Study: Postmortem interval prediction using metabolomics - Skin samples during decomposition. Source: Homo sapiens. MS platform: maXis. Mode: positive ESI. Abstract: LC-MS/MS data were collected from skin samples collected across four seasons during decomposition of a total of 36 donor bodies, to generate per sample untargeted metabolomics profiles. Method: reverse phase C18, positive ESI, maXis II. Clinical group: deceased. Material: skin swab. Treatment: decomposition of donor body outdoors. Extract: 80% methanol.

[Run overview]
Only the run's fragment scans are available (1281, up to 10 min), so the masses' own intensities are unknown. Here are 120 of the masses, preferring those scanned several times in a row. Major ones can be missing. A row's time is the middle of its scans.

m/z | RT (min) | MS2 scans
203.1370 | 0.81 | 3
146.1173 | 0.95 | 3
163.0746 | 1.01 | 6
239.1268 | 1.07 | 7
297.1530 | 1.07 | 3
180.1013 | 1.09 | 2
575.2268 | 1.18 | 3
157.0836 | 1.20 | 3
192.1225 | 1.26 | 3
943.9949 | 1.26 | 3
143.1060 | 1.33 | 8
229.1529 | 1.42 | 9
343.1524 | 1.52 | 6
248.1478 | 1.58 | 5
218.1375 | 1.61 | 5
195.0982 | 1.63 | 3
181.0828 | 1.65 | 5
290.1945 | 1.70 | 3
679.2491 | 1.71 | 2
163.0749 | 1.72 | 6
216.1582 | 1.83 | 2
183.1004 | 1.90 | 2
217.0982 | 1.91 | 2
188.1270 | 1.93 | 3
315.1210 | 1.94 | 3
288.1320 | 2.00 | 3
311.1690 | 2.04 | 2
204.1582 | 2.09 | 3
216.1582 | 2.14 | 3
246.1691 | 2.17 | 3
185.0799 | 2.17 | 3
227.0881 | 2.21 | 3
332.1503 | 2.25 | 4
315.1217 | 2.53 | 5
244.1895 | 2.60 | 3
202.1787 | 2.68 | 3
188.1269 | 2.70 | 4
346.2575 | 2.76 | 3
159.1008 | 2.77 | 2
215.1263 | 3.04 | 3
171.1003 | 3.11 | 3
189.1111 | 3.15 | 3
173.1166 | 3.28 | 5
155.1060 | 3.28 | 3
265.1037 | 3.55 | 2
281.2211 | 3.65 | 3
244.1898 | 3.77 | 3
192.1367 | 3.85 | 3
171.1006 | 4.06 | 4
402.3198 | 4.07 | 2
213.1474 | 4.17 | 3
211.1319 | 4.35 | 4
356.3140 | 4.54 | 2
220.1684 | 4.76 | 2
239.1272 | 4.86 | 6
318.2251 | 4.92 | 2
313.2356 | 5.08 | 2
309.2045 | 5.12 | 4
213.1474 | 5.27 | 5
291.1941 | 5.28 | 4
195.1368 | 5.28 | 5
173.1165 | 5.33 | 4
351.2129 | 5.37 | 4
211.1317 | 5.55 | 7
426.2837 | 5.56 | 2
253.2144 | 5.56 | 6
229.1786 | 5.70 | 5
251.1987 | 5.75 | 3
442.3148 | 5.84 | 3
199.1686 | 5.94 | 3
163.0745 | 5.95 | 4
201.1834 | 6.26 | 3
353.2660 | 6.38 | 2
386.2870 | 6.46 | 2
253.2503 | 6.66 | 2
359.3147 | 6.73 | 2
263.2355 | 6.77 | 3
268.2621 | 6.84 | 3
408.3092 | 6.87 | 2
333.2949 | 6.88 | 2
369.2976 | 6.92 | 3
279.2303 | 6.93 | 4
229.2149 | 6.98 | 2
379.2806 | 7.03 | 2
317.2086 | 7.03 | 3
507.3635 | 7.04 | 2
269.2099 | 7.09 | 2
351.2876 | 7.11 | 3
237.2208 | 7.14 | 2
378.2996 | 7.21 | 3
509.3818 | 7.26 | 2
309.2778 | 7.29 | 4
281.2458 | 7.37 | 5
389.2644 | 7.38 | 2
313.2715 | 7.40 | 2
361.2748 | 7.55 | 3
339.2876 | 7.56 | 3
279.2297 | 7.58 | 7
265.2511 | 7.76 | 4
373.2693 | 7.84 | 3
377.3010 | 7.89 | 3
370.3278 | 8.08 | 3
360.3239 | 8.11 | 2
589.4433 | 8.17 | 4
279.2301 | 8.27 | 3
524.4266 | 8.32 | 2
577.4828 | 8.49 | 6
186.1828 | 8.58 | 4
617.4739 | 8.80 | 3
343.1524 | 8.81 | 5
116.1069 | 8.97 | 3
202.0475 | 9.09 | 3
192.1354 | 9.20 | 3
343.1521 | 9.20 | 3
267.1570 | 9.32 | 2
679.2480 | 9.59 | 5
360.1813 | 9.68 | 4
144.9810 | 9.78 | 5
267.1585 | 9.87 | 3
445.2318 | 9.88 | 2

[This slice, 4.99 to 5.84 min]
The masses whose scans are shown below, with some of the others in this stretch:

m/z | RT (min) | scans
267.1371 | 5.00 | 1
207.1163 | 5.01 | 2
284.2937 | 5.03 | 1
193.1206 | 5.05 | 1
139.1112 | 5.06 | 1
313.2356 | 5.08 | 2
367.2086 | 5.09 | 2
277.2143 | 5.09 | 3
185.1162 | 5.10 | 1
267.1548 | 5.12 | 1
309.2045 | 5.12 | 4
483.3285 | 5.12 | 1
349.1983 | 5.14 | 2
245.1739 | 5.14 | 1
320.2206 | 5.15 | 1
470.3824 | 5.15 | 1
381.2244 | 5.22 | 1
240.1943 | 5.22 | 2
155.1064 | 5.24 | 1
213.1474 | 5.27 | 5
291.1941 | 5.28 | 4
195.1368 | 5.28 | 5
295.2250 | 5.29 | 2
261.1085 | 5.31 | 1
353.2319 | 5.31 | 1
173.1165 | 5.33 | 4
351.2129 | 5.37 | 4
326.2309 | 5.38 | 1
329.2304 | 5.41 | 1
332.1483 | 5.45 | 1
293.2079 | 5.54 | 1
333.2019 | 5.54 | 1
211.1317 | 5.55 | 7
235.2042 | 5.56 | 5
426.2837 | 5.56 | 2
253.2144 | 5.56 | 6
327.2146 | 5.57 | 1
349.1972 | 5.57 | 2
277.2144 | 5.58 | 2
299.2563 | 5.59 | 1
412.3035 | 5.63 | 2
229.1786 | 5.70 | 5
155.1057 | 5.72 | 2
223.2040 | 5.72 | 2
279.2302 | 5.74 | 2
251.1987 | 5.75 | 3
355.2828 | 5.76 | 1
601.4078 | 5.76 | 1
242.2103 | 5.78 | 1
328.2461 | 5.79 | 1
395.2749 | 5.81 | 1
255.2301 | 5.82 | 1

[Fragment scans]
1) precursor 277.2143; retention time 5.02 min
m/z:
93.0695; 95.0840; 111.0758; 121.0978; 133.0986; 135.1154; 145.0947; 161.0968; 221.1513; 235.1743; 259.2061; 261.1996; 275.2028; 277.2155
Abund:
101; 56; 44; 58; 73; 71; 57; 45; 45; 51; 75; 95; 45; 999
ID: Ion formula probably C18H29O2+.

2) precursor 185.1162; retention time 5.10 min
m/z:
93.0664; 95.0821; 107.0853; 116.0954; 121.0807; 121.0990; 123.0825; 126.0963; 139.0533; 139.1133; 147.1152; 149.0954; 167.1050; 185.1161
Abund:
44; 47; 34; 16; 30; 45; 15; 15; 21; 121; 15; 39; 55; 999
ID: The ion is C10H17O3+.

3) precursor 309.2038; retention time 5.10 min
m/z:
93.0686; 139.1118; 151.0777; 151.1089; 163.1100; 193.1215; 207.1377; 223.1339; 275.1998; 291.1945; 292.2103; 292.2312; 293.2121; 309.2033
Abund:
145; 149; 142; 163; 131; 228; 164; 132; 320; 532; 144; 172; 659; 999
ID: Ion formula probably C18H29O4+. This scan alone may not settle the call.

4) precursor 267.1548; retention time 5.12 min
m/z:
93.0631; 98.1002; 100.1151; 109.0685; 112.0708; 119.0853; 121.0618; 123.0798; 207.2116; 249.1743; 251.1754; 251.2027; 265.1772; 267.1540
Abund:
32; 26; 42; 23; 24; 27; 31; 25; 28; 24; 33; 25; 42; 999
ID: Ion formula probably C13H24NaO4+. This ion alone may not settle the call.

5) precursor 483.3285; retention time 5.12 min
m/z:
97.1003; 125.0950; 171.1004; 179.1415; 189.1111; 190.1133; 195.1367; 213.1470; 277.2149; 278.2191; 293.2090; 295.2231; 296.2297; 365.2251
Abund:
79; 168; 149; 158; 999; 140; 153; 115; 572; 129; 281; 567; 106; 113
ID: Ion formula probably C27H47O7+. This spectrum alone may not be enough to confirm it. Confidence 0.66.
Peak assignments: 97.1003 C7H13+; 125.0950 C8H13O+; 171.1004 C9H15O3+; 179.1415 C12H19O+; 189.1111 C9H17O4+; 195.1367 C12H19O2+; 213.1470 C12H21O3+; 277.2149 C18H29O2+; 293.2090 C18H29O3+

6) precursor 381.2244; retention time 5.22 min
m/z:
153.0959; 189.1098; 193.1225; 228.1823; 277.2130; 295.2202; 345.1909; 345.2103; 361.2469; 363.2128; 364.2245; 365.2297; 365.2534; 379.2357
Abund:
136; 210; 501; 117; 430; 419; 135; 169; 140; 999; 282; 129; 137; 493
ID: Ion formula probably C19H34NaO6+. This ion alone may not settle the call.

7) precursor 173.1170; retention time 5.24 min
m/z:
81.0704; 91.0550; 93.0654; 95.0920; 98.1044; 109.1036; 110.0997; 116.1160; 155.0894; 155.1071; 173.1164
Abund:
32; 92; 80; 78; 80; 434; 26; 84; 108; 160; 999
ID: C9H17O3+; most likely C9H16O3 as [M+H]+. No structure assigned.

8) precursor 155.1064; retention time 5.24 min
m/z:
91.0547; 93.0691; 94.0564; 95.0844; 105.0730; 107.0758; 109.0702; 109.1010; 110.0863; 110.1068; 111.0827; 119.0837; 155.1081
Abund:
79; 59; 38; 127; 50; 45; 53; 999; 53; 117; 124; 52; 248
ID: C9H15O2+; most likely C9H14O2 as [M+H]+. No structure assigned. This scan alone may not settle the call. Confidence 0.92.
Structure candidates for C9H14O2 [M+H]+, most likely first: 39% 2-nonen-4-olide, CCCCCC1C=CC(=O)O1; 5% 2-butan-2-yl-2,3-dihydropyran-6-one, CCC(C)C1CC=CC(=O)O1; 3% 2-butyl-3-methyl-2H-furan-5-one, CCCCC1OC(=O)C=C1C; 53% other
Peak assignments: 91.0547 C7H7+; 93.0691 C7H9+; 95.0844 C7H11+; 109.1010 C8H13+; 155.1081 precursor

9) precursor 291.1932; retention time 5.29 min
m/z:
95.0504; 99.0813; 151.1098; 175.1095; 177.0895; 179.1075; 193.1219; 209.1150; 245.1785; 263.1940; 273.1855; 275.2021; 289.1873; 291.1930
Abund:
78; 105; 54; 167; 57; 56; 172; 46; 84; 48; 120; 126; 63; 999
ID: The ion is C18H27O3+. This scan alone may not settle the call.

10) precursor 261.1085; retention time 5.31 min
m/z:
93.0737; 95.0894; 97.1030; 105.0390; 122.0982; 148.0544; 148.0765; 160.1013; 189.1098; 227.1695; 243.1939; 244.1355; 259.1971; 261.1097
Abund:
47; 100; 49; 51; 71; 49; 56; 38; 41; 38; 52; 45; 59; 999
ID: Ion formula probably C13H18NaO4+. This ion alone may not settle the call.

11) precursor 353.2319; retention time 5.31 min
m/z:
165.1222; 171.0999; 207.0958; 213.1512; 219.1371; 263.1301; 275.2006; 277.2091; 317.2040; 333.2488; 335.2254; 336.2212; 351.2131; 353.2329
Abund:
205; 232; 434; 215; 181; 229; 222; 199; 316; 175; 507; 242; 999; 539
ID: Ion formula probably C20H33O5+. Some main peaks are unassigned, so the spectrum may be mixed.

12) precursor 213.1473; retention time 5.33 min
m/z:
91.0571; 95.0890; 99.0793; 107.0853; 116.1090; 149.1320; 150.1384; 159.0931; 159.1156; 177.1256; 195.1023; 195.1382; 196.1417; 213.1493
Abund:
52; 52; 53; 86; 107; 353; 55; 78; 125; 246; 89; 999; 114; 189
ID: C12H21O3+; most likely C12H20O3 as [M+H]+. No structure assigned. Confidence 0.80.
Structure candidates, most likely first: 17% Dodecanedioic acid, O=C(O)CCCCCCCCCCC(=O)O as [M+H-H2O]+; 5% oxacyclotridecane-2,9-dione, O=C1CCCCCCC(=O)OCCCC1 as [M+H]+; 78% other
Peak assignments: 99.0793 C6H11O+; 107.0853 C8H11+; 149.1320 C11H17+; 159.1156 C12H15+; 177.1256 C12H17O+; 195.1382 C12H19O2+; 213.1493 precursor

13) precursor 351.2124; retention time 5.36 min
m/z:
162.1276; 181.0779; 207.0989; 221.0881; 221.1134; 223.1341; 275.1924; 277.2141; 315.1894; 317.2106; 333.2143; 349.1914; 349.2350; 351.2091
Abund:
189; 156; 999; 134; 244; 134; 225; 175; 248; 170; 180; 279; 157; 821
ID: Neutral losses: C2H2O3 to 277.2141. Tentative formulas, best first: C15H31N2O7+ 0.08.

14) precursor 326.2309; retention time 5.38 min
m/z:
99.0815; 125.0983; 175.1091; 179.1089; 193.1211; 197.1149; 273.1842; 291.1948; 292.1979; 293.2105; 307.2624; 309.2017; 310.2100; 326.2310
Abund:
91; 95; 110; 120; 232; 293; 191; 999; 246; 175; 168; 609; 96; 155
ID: Ion formula probably C18H32NO4+.

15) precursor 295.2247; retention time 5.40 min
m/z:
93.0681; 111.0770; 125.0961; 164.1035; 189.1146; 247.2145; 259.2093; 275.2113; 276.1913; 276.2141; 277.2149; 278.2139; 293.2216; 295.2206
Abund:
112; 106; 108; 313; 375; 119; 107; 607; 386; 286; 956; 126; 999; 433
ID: Ion formula probably C18H31O3+. Some main peaks are unassigned, so the spectrum may be mixed.

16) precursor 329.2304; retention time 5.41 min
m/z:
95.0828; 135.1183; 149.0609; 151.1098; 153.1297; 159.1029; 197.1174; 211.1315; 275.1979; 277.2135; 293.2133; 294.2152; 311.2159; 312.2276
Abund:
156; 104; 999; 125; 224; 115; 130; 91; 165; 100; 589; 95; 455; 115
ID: Ion formula probably C18H33O5+. Confidence 0.85.
Peak assignments: 135.1183 C10H15+; 149.0609 C9H9O2+; 159.1029 C8H15O3+; 197.1174 C11H17O3+; 211.1315 C12H19O3+; 275.1979 C18H27O2+; 293.2133 C18H29O3+

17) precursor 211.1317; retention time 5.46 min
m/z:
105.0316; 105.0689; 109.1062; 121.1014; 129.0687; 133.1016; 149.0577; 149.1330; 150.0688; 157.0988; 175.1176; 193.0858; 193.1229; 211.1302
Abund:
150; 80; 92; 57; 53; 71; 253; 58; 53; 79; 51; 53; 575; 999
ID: Neutral losses: H2O to 193.1229. Low-mass fragments fit 149.1330 C11H17+.

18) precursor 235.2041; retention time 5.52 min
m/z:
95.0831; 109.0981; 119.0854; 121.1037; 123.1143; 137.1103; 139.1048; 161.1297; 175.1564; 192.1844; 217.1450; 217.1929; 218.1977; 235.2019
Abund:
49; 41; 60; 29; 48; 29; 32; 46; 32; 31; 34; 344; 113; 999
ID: Neutral losses: H2O to 217.1929.

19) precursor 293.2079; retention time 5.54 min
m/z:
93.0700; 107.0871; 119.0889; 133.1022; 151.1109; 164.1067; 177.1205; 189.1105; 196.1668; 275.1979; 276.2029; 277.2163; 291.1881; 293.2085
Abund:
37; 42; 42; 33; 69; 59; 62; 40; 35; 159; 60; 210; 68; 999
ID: The ion is C18H29O3+. This scan alone may not settle the call.

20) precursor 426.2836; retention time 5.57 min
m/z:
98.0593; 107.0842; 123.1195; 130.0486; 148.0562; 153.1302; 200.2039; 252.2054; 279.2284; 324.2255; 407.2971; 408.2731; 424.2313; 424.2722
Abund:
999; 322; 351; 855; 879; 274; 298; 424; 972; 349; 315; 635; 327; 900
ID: Ion formula probably C23H40NO6+.

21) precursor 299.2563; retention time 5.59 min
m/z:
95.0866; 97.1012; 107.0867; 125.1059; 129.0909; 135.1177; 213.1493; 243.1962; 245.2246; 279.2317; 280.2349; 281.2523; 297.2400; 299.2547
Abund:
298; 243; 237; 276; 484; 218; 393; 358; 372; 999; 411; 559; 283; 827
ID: Ion formula probably C18H35O3+.

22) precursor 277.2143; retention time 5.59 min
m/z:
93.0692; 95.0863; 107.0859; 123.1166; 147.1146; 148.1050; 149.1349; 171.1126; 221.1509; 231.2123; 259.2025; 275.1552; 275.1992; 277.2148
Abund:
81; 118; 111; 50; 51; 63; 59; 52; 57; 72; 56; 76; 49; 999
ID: Ion formula probably C18H29O2+.

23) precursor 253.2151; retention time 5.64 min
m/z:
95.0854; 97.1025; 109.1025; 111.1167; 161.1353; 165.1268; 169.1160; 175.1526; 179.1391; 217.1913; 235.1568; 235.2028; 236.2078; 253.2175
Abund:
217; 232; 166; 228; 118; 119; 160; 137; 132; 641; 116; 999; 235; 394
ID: The ion is C16H29O2+. This scan alone may not settle the call.

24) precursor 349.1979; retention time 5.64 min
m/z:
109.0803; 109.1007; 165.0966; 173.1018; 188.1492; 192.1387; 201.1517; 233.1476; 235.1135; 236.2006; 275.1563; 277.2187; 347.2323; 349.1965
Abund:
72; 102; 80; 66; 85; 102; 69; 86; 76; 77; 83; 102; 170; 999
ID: Ion formula probably C18H30NaO5+. This ion alone may not settle the call.

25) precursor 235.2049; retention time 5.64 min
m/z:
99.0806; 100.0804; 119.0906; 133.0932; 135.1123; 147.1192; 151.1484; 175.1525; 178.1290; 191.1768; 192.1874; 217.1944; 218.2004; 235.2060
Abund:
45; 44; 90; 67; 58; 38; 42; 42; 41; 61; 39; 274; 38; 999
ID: The ion is C16H27O+.

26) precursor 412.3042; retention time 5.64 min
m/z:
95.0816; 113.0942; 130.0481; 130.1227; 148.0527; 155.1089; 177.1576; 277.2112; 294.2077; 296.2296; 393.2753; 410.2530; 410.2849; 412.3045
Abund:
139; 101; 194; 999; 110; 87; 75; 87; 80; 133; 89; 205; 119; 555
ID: C23H42NO5+; most likely C23H41NO5 as [M+H]+. No structure assigned. This scan alone may not settle the call. Confidence 0.91.
Peak assignments: 130.1227 C7H16NO+; 294.2077 C17H28NO3+; 412.3045 precursor

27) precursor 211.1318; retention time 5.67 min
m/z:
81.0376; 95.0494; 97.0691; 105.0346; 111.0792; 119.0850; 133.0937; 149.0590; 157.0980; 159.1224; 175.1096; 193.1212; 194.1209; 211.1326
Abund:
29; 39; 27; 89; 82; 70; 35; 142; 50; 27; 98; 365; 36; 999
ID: Ion formula probably C12H19O3+. Confidence 0.87.
Peak assignments: 95.0494 C6H7O+; 105.0346 C7H5O+; 111.0792 C7H11O+; 119.0850 C9H11+; 149.0590 C9H9O2+; 193.1212 C12H17O2+; 211.1326 precursor

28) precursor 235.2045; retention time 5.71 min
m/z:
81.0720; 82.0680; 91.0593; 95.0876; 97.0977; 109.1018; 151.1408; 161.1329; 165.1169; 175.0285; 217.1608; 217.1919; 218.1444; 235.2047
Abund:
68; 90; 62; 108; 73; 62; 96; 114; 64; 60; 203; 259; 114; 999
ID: Ion formula probably C16H27O+.

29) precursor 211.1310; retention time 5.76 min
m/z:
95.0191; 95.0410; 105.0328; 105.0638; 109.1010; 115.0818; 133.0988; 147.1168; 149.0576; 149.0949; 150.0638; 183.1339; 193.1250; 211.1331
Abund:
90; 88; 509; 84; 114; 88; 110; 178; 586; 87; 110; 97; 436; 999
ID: The ion is C12H19O3+. This scan alone may not settle the call.

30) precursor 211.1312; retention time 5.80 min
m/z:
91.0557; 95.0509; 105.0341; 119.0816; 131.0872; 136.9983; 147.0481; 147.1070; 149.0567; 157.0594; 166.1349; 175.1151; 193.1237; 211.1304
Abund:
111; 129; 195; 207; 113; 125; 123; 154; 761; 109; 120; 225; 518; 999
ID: Ion formula probably C12H19O3+. This scan alone may not settle the call.

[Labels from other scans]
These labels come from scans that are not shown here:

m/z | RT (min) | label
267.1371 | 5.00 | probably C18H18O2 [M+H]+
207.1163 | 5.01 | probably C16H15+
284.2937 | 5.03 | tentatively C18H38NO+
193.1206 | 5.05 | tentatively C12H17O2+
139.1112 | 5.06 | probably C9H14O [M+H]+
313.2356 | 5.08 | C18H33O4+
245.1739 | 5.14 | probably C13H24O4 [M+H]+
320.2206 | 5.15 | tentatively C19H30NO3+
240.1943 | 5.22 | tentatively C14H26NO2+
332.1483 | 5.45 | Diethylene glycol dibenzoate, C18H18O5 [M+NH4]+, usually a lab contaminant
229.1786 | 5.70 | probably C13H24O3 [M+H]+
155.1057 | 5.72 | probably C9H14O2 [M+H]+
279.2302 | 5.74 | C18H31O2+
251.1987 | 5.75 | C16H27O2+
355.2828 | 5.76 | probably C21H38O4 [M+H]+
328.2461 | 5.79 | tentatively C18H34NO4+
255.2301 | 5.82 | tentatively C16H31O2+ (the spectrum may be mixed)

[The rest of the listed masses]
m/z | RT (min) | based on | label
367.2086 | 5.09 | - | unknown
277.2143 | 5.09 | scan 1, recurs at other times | tentatively C18H29O2+ (perhaps background, or a peak's tail)
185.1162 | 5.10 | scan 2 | probably C10H17O3+
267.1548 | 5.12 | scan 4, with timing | probably [M+Na]+ of the molecule that gives 245.1739 (C13H24O4)
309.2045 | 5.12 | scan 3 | tentatively C18H29O4+
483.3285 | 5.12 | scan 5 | tentatively C27H47O7+
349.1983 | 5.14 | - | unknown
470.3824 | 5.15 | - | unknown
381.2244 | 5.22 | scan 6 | tentatively C19H34NaO6+
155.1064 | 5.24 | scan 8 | probably C9H14O2 [M+H]+
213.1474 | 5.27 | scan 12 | probably C12H20O3 [M+H]+
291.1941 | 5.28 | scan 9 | probably C18H27O3+
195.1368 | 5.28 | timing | probably [M+H-H2O]+ of the molecule that gives 213.1474 (C12H20O3)
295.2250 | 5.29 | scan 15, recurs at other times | tentatively C18H31O3+ (the spectrum may be mixed) (perhaps background, or a peak's tail)
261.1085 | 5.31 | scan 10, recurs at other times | tentatively C13H18NaO4+ (perhaps background, or a peak's tail)
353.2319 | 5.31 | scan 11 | tentatively C20H33O5+ (the spectrum may be mixed)
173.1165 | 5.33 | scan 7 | probably C9H16O3 [M+H]+
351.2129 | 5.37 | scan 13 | unknown
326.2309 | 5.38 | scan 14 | tentatively C18H32NO4+
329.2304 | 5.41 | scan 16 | tentatively C18H33O5+
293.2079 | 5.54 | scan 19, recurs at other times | probably C18H29O3+ (perhaps background, or a peak's tail)
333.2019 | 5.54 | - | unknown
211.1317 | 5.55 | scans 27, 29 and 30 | tentatively C12H19O3+
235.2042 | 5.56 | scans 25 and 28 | probably C16H27O+
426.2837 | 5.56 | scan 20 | tentatively C23H40NO6+
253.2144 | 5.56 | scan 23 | probably C16H29O2+
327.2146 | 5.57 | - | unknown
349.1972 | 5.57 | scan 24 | tentatively C18H30NaO5+
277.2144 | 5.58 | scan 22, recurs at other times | tentatively C18H29O2+ (perhaps background, or a peak's tail)
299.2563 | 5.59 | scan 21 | tentatively C18H35O3+
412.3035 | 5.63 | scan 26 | probably C23H41NO5 [M+H]+
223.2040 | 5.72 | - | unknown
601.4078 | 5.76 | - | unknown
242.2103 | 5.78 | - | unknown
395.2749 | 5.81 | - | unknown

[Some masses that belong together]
- At 5.14 min, 2 masses probably come from one molecule, C13H24O4: 245.1739 [M+H]+ and 267.1548 [M+Na]+.
- At 5.27 min, 2 masses probably come from one molecule, C12H20O3: 213.1474 [M+H]+ and 195.1368 [M+H-H2O]+.